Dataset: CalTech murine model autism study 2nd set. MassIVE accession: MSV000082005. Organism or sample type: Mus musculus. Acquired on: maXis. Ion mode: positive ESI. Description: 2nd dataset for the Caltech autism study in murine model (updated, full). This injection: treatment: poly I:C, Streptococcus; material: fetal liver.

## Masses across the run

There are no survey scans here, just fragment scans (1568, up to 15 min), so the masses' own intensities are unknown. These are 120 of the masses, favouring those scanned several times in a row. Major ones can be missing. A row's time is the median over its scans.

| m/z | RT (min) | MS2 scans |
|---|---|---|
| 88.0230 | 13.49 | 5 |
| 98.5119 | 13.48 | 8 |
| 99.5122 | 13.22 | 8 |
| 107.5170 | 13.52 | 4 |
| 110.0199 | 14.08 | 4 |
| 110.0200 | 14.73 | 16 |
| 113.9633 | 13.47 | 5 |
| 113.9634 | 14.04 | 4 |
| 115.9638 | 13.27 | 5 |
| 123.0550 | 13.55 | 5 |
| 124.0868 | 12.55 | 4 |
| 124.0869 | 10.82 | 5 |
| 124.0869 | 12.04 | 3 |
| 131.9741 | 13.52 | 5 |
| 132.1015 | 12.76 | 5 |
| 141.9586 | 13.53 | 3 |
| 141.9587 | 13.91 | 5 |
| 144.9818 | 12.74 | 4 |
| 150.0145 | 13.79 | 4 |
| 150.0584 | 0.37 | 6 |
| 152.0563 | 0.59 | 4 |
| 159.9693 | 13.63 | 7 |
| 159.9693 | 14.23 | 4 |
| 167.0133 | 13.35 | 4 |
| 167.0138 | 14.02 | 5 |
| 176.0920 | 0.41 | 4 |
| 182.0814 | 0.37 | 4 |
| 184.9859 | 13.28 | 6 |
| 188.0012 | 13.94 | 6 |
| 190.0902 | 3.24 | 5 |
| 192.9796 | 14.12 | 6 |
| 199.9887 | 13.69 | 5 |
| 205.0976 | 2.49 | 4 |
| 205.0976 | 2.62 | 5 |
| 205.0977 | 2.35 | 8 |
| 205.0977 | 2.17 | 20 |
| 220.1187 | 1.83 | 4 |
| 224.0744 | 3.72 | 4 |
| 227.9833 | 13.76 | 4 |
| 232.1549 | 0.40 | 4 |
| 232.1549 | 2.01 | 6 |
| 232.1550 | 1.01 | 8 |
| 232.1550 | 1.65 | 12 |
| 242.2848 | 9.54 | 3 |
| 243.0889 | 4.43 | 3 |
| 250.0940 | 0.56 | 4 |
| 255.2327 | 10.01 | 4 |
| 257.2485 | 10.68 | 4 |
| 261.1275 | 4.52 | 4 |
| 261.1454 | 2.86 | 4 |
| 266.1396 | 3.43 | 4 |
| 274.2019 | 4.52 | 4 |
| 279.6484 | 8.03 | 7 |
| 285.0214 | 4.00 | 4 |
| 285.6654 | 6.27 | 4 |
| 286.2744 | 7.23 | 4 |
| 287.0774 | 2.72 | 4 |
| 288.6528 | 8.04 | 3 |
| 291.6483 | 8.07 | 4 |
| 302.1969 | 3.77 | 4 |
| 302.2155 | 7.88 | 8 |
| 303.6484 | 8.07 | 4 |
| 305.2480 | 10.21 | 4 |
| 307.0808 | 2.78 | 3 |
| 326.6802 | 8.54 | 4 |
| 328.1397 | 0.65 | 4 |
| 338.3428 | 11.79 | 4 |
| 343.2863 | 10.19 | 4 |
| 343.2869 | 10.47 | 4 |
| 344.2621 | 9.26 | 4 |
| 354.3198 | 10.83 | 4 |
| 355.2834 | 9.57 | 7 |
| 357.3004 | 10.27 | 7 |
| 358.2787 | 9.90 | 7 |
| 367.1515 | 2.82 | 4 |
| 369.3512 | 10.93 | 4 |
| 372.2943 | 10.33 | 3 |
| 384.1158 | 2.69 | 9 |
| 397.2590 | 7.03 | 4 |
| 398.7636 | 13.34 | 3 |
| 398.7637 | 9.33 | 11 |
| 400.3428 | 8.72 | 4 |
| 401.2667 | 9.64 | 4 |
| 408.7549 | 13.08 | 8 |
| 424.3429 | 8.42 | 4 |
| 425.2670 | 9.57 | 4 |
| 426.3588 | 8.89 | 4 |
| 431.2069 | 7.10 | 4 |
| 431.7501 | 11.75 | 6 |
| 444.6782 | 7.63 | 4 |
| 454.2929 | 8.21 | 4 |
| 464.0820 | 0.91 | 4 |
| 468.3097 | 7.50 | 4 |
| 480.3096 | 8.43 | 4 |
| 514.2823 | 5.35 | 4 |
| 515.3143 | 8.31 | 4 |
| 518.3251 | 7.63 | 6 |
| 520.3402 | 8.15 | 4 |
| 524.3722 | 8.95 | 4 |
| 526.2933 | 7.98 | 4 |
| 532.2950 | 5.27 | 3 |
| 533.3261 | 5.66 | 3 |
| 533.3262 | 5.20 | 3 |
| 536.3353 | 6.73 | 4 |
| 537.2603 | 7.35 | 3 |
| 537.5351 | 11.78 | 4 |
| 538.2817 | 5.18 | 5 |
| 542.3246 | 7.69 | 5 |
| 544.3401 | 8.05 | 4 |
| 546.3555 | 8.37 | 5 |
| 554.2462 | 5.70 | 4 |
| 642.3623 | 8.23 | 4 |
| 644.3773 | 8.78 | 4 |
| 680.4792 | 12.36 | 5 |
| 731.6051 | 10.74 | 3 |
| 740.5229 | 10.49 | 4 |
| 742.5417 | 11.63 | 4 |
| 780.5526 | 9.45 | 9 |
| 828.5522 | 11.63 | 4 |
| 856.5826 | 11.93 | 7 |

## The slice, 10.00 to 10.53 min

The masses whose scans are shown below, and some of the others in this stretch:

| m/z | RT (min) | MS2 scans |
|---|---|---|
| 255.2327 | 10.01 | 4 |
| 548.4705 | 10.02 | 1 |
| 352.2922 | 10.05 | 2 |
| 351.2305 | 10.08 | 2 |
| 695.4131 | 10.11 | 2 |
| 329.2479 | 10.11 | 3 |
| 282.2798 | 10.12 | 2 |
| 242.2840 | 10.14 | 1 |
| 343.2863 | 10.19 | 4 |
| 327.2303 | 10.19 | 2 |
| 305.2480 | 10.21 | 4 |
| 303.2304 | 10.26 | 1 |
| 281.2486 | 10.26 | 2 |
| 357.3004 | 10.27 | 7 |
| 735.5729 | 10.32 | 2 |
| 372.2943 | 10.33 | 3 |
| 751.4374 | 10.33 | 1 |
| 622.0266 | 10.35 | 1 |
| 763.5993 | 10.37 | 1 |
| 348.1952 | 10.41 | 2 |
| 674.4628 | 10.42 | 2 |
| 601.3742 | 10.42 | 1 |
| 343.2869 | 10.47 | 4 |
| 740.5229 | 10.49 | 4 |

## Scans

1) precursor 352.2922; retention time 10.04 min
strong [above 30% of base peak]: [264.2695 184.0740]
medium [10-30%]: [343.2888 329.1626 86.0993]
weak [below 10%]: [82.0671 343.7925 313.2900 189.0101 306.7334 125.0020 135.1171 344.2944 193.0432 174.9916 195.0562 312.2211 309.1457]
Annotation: Fragments with one fitting formula: 135.1171 C10H15+.

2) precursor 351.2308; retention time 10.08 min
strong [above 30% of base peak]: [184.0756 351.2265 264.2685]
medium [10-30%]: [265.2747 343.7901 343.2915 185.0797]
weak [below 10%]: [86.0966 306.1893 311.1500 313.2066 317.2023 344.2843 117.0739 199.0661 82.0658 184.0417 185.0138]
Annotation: Fragments with one fitting formula: 86.0966 C5H12N+, 82.0658 C5H8N+.

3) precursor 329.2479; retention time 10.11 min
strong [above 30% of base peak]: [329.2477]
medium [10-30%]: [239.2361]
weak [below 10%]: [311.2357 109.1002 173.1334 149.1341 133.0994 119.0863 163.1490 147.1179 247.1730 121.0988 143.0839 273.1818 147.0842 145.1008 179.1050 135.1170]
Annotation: Composition C22H33O2+; not identified further.

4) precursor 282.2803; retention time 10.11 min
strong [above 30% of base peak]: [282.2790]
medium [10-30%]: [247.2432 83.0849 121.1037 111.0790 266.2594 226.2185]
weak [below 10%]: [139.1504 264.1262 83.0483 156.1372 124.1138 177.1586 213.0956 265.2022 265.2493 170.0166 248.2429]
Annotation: Ion formula probably C18H36NO+.

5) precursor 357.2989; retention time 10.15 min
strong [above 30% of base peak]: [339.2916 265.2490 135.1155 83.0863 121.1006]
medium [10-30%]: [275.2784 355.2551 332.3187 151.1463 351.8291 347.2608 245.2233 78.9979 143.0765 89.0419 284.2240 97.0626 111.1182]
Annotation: Composition C21H41O4+; not identified further. Some main peaks are unassigned, so the spectrum may be mixed.

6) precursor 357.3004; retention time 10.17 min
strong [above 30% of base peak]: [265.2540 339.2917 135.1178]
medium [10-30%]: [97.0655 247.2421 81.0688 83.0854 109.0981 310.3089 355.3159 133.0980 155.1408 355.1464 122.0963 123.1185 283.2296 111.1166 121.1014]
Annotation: Ion C21H41O4+, likely [M+H]+ of C21H40O4; structure open.
Fragment ions:
  m/z 81.0688 C6H9+
  m/z 83.0854 C6H11+
  m/z 97.0655 C6H9O+
  m/z 111.1166 C8H15+
  m/z 121.1014 C9H13+
  m/z 135.1178 C10H15+
  m/z 247.2421 C18H31+
  m/z 265.2540 C18H33O+ (loss of C3H8O3)
  m/z 339.2917 C21H39O3+ (loss of H2O)

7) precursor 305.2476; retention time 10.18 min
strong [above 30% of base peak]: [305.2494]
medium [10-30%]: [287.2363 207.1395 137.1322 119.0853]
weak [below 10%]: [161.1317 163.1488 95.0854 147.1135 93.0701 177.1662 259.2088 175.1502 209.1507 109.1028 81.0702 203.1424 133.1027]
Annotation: Composition C20H33O2+; not identified further.
Fragment ions:
  m/z 81.0702 C6H9+
  m/z 93.0701 C7H9+
  m/z 95.0854 C7H11+
  m/z 119.0853 C9H11+
  m/z 137.1322 C10H17+
  m/z 161.1317 C12H17+
  m/z 163.1488 C12H19+
  m/z 203.1424 C14H19O+
  m/z 207.1395 C13H19O2+ (loss of C7H14)
  m/z 287.2363 C20H31O+ (loss of H2O)
  m/z 305.2494 precursor

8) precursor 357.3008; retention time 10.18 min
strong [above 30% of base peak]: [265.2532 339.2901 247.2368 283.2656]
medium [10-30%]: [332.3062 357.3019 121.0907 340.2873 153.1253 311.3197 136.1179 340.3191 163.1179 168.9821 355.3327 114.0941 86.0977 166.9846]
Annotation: Precursor loses H2O to 339.2901.

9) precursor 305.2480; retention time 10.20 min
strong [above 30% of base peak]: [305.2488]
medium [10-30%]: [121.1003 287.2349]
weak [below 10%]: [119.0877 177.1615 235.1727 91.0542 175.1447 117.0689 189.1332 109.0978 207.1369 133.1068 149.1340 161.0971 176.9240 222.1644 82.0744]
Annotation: Composition C20H33O2+; not identified further.

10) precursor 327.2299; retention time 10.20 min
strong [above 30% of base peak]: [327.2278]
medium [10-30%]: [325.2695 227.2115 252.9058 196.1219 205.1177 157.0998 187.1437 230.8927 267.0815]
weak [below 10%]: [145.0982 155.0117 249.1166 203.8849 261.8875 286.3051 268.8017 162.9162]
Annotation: Composition C20H32NaO2+; not identified further. This ion alone may not settle the call.

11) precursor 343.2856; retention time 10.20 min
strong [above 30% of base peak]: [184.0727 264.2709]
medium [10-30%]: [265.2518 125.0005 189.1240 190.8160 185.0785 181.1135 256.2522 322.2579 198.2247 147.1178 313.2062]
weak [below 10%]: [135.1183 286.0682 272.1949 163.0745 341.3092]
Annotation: Unassigned.

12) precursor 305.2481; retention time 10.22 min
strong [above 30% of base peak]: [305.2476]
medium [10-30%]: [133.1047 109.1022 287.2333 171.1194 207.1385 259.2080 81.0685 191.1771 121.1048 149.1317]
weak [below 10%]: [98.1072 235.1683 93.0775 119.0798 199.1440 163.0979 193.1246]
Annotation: Composition C20H33O2+; not identified further.

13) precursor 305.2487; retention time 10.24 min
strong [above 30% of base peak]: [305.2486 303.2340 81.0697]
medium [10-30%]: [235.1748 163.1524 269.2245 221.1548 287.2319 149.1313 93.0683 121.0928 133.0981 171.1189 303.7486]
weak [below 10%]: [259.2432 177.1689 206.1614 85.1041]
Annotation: Composition C20H33O2+; not identified further.

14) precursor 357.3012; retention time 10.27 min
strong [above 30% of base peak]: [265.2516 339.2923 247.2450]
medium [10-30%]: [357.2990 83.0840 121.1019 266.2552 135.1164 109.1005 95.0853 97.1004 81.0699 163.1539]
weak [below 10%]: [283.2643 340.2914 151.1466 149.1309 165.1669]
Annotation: Composition C21H41O4+; not identified further. This scan alone may not settle the call.
Fragment ions:
  m/z 81.0699 C6H9+
  m/z 95.0853 C7H11+
  m/z 97.1004 C7H13+
  m/z 109.1005 C8H13+
  m/z 121.1019 C9H13+
  m/z 135.1164 C10H15+
  m/z 265.2516 C18H33O+ (loss of C3H8O3)
  m/z 283.2643 C18H35O2+ (loss of C3H6O2)
  m/z 357.2990 precursor

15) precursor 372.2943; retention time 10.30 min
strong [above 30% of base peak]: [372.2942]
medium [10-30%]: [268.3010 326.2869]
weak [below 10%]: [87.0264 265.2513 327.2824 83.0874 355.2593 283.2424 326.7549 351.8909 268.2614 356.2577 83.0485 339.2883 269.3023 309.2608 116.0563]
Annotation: Ion formula probably C21H42NO2S+. This scan alone may not settle the call.

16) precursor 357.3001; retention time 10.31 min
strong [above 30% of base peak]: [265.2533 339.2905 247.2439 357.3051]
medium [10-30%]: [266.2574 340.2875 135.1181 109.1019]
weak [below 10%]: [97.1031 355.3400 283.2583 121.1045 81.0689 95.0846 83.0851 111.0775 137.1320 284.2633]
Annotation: [M+H]+ of C21H40O4. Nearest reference: MG 18:1; the fit is partial. Class: monoacylglycerol.
Fragment ions:
  m/z 81.0689 C6H9+
  m/z 83.0851 C6H11+
  m/z 95.0846 C7H11+
  m/z 109.1019 C8H13+
  m/z 135.1181 C10H15+
  m/z 137.1320 C10H17+
  m/z 247.2439 C18H31+
  m/z 265.2533 C18H33O+ (loss of C3H8O3)
  m/z 339.2905 C21H39O3+ (loss of H2O)

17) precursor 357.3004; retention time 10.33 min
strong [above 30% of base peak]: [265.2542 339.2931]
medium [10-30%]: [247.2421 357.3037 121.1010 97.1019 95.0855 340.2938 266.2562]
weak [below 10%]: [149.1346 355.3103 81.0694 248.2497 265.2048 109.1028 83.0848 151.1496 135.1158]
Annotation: Ion C21H41O4+, likely [M+H]+ of C21H40O4; structure open. Likely class: Glycerolipids.
Fragment ions:
  m/z 81.0694 C6H9+
  m/z 83.0848 C6H11+
  m/z 95.0855 C7H11+
  m/z 97.1019 C7H13+
  m/z 121.1010 C9H13+
  m/z 135.1158 C10H15+
  m/z 247.2421 C18H31+
  m/z 265.2542 C18H33O+ (loss of C3H8O3)
  m/z 357.3037 precursor

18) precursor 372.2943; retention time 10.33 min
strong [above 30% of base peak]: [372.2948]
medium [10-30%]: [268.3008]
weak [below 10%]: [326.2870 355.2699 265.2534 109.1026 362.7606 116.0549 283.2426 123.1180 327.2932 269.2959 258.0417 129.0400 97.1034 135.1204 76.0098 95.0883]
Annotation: Ion formula probably C21H42NO2S+. This scan alone may not settle the call.
Fragment ions:
  m/z 123.1180 C9H15+
  m/z 265.2534 C18H33O+
  m/z 268.3008 C18H38N+
  m/z 326.2870 C20H40NS+ (loss of CH2O2)
  m/z 372.2948 precursor
Ranked candidates for C21H41NO2S [M+H]+:
  12% 2-(octadec-9-enylamino)-3-sulfanylpropanoic acid, CCCCCCCCC=CCCCCCCCCNC(CS)C(=O)O
  88% other

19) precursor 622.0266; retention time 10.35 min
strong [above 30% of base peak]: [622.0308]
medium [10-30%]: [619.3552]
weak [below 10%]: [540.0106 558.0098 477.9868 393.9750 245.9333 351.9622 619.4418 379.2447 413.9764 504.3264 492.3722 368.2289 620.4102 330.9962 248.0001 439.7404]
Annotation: Precursor loses CH2O2 + H2O to 558.0098.

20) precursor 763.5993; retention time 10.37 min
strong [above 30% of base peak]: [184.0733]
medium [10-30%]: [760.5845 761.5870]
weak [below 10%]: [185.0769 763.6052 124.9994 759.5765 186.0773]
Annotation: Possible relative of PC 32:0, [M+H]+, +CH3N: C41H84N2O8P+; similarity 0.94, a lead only.

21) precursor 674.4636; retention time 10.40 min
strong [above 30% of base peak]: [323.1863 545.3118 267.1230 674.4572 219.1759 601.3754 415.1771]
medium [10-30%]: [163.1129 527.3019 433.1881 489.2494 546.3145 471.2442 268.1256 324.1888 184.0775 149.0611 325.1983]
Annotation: [M+NH4]+ of C39H60O8; a weak lead is CC(C)(C)c1cc(CCC(=O)OCC(CO)(CO)COC(=O)CCc2cc(C(C)(C)C)c(O)c(C(C)(C)C)c2)cc(C(C)(C)C)c1O or something close to it. Likely class: Benzene and substituted derivatives.
Fragment ions:
  m/z 163.1129 C11H15O+
  m/z 219.1759 C15H23O+
  m/z 267.1230 C14H19O5+
  m/z 323.1863 C18H27O5+
  m/z 433.1881 C23H29O8+
  m/z 489.2494 C27H37O8+
  m/z 545.3118 C31H45O8+
  m/z 601.3754 C35H53O8+ (loss of C4H11N)
  m/z 674.4572 precursor
Ranked candidates for C39H60O8 [M+NH4]+:
  30% CC(C)(C)c1cc(CCC(=O)OCC(CO)(CO)COC(=O)CCc2cc(C(C)(C)C)c(O)c(C(C)(C)C)c2)cc(C(C)(C)C)c1O
  70% other

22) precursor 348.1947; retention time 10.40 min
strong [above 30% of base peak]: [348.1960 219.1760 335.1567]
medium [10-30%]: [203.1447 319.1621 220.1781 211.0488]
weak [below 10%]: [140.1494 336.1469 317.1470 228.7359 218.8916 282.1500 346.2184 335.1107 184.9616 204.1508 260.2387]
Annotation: No confident match or formula.

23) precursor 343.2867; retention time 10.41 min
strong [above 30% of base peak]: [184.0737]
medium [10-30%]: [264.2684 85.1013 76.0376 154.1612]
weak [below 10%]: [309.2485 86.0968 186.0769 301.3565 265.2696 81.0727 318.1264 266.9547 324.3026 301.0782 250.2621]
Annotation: Fragments with one fitting formula: 86.0968 C5H12N+, 85.1013 C6H13+.

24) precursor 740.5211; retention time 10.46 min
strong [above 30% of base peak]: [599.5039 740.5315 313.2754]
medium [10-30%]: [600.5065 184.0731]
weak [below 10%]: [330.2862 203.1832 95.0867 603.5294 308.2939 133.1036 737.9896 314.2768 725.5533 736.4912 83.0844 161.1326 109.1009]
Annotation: Composition C41H75NO8P+; not identified further. Likely class: Glycerophospholipids.
Fragment ions:
  m/z 83.0844 C6H11+
  m/z 95.0867 C7H11+
  m/z 109.1009 C8H13+
  m/z 161.1326 C12H17+
  m/z 184.0731 C5H15NO4P+
  m/z 308.2939 C20H38NO+
  m/z 313.2754 C19H37O3+
  m/z 599.5039 C39H67O4+
  m/z 740.5315 precursor

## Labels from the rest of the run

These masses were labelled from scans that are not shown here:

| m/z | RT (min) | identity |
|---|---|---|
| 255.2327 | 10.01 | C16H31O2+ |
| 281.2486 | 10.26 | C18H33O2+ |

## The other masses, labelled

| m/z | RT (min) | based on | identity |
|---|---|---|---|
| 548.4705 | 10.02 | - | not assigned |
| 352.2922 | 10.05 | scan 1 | not assigned |
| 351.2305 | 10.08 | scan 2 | not assigned |
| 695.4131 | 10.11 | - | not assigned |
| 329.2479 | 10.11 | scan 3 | probably C22H33O2+ |
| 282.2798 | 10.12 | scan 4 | tentatively C18H36NO+ |
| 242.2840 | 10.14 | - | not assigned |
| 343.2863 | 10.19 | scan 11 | not assigned |
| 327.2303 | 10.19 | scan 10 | probably C20H32NaO2+ |
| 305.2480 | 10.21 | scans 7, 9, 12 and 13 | C20H33O2+ |
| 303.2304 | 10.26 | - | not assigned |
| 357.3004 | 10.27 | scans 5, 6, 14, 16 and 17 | tentatively MG 18:1 or an isomer, C21H40O4 [M+H]+ |
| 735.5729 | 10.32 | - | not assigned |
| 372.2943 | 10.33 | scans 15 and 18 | tentatively C21H42NO2S+ |
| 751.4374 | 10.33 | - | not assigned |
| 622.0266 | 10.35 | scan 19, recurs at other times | not assigned (perhaps background, or a peak's tail) |
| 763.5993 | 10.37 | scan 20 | not assigned |
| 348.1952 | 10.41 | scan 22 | not assigned |
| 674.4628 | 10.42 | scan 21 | tentatively CC(C)(C)c1cc(CCC(=O)OCC(CO)(CO)COC(=O)CCc2cc(C(C)(C)C)c(O)c(C(C)(C)C)c2)cc(C(C)(C)C)c1O or an isomer, C39H60O8 [M+NH4]+, usually a lab contaminant |
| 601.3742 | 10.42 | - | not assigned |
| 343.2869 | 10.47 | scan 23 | not assigned |
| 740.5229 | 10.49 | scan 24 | C41H75NO8P+ |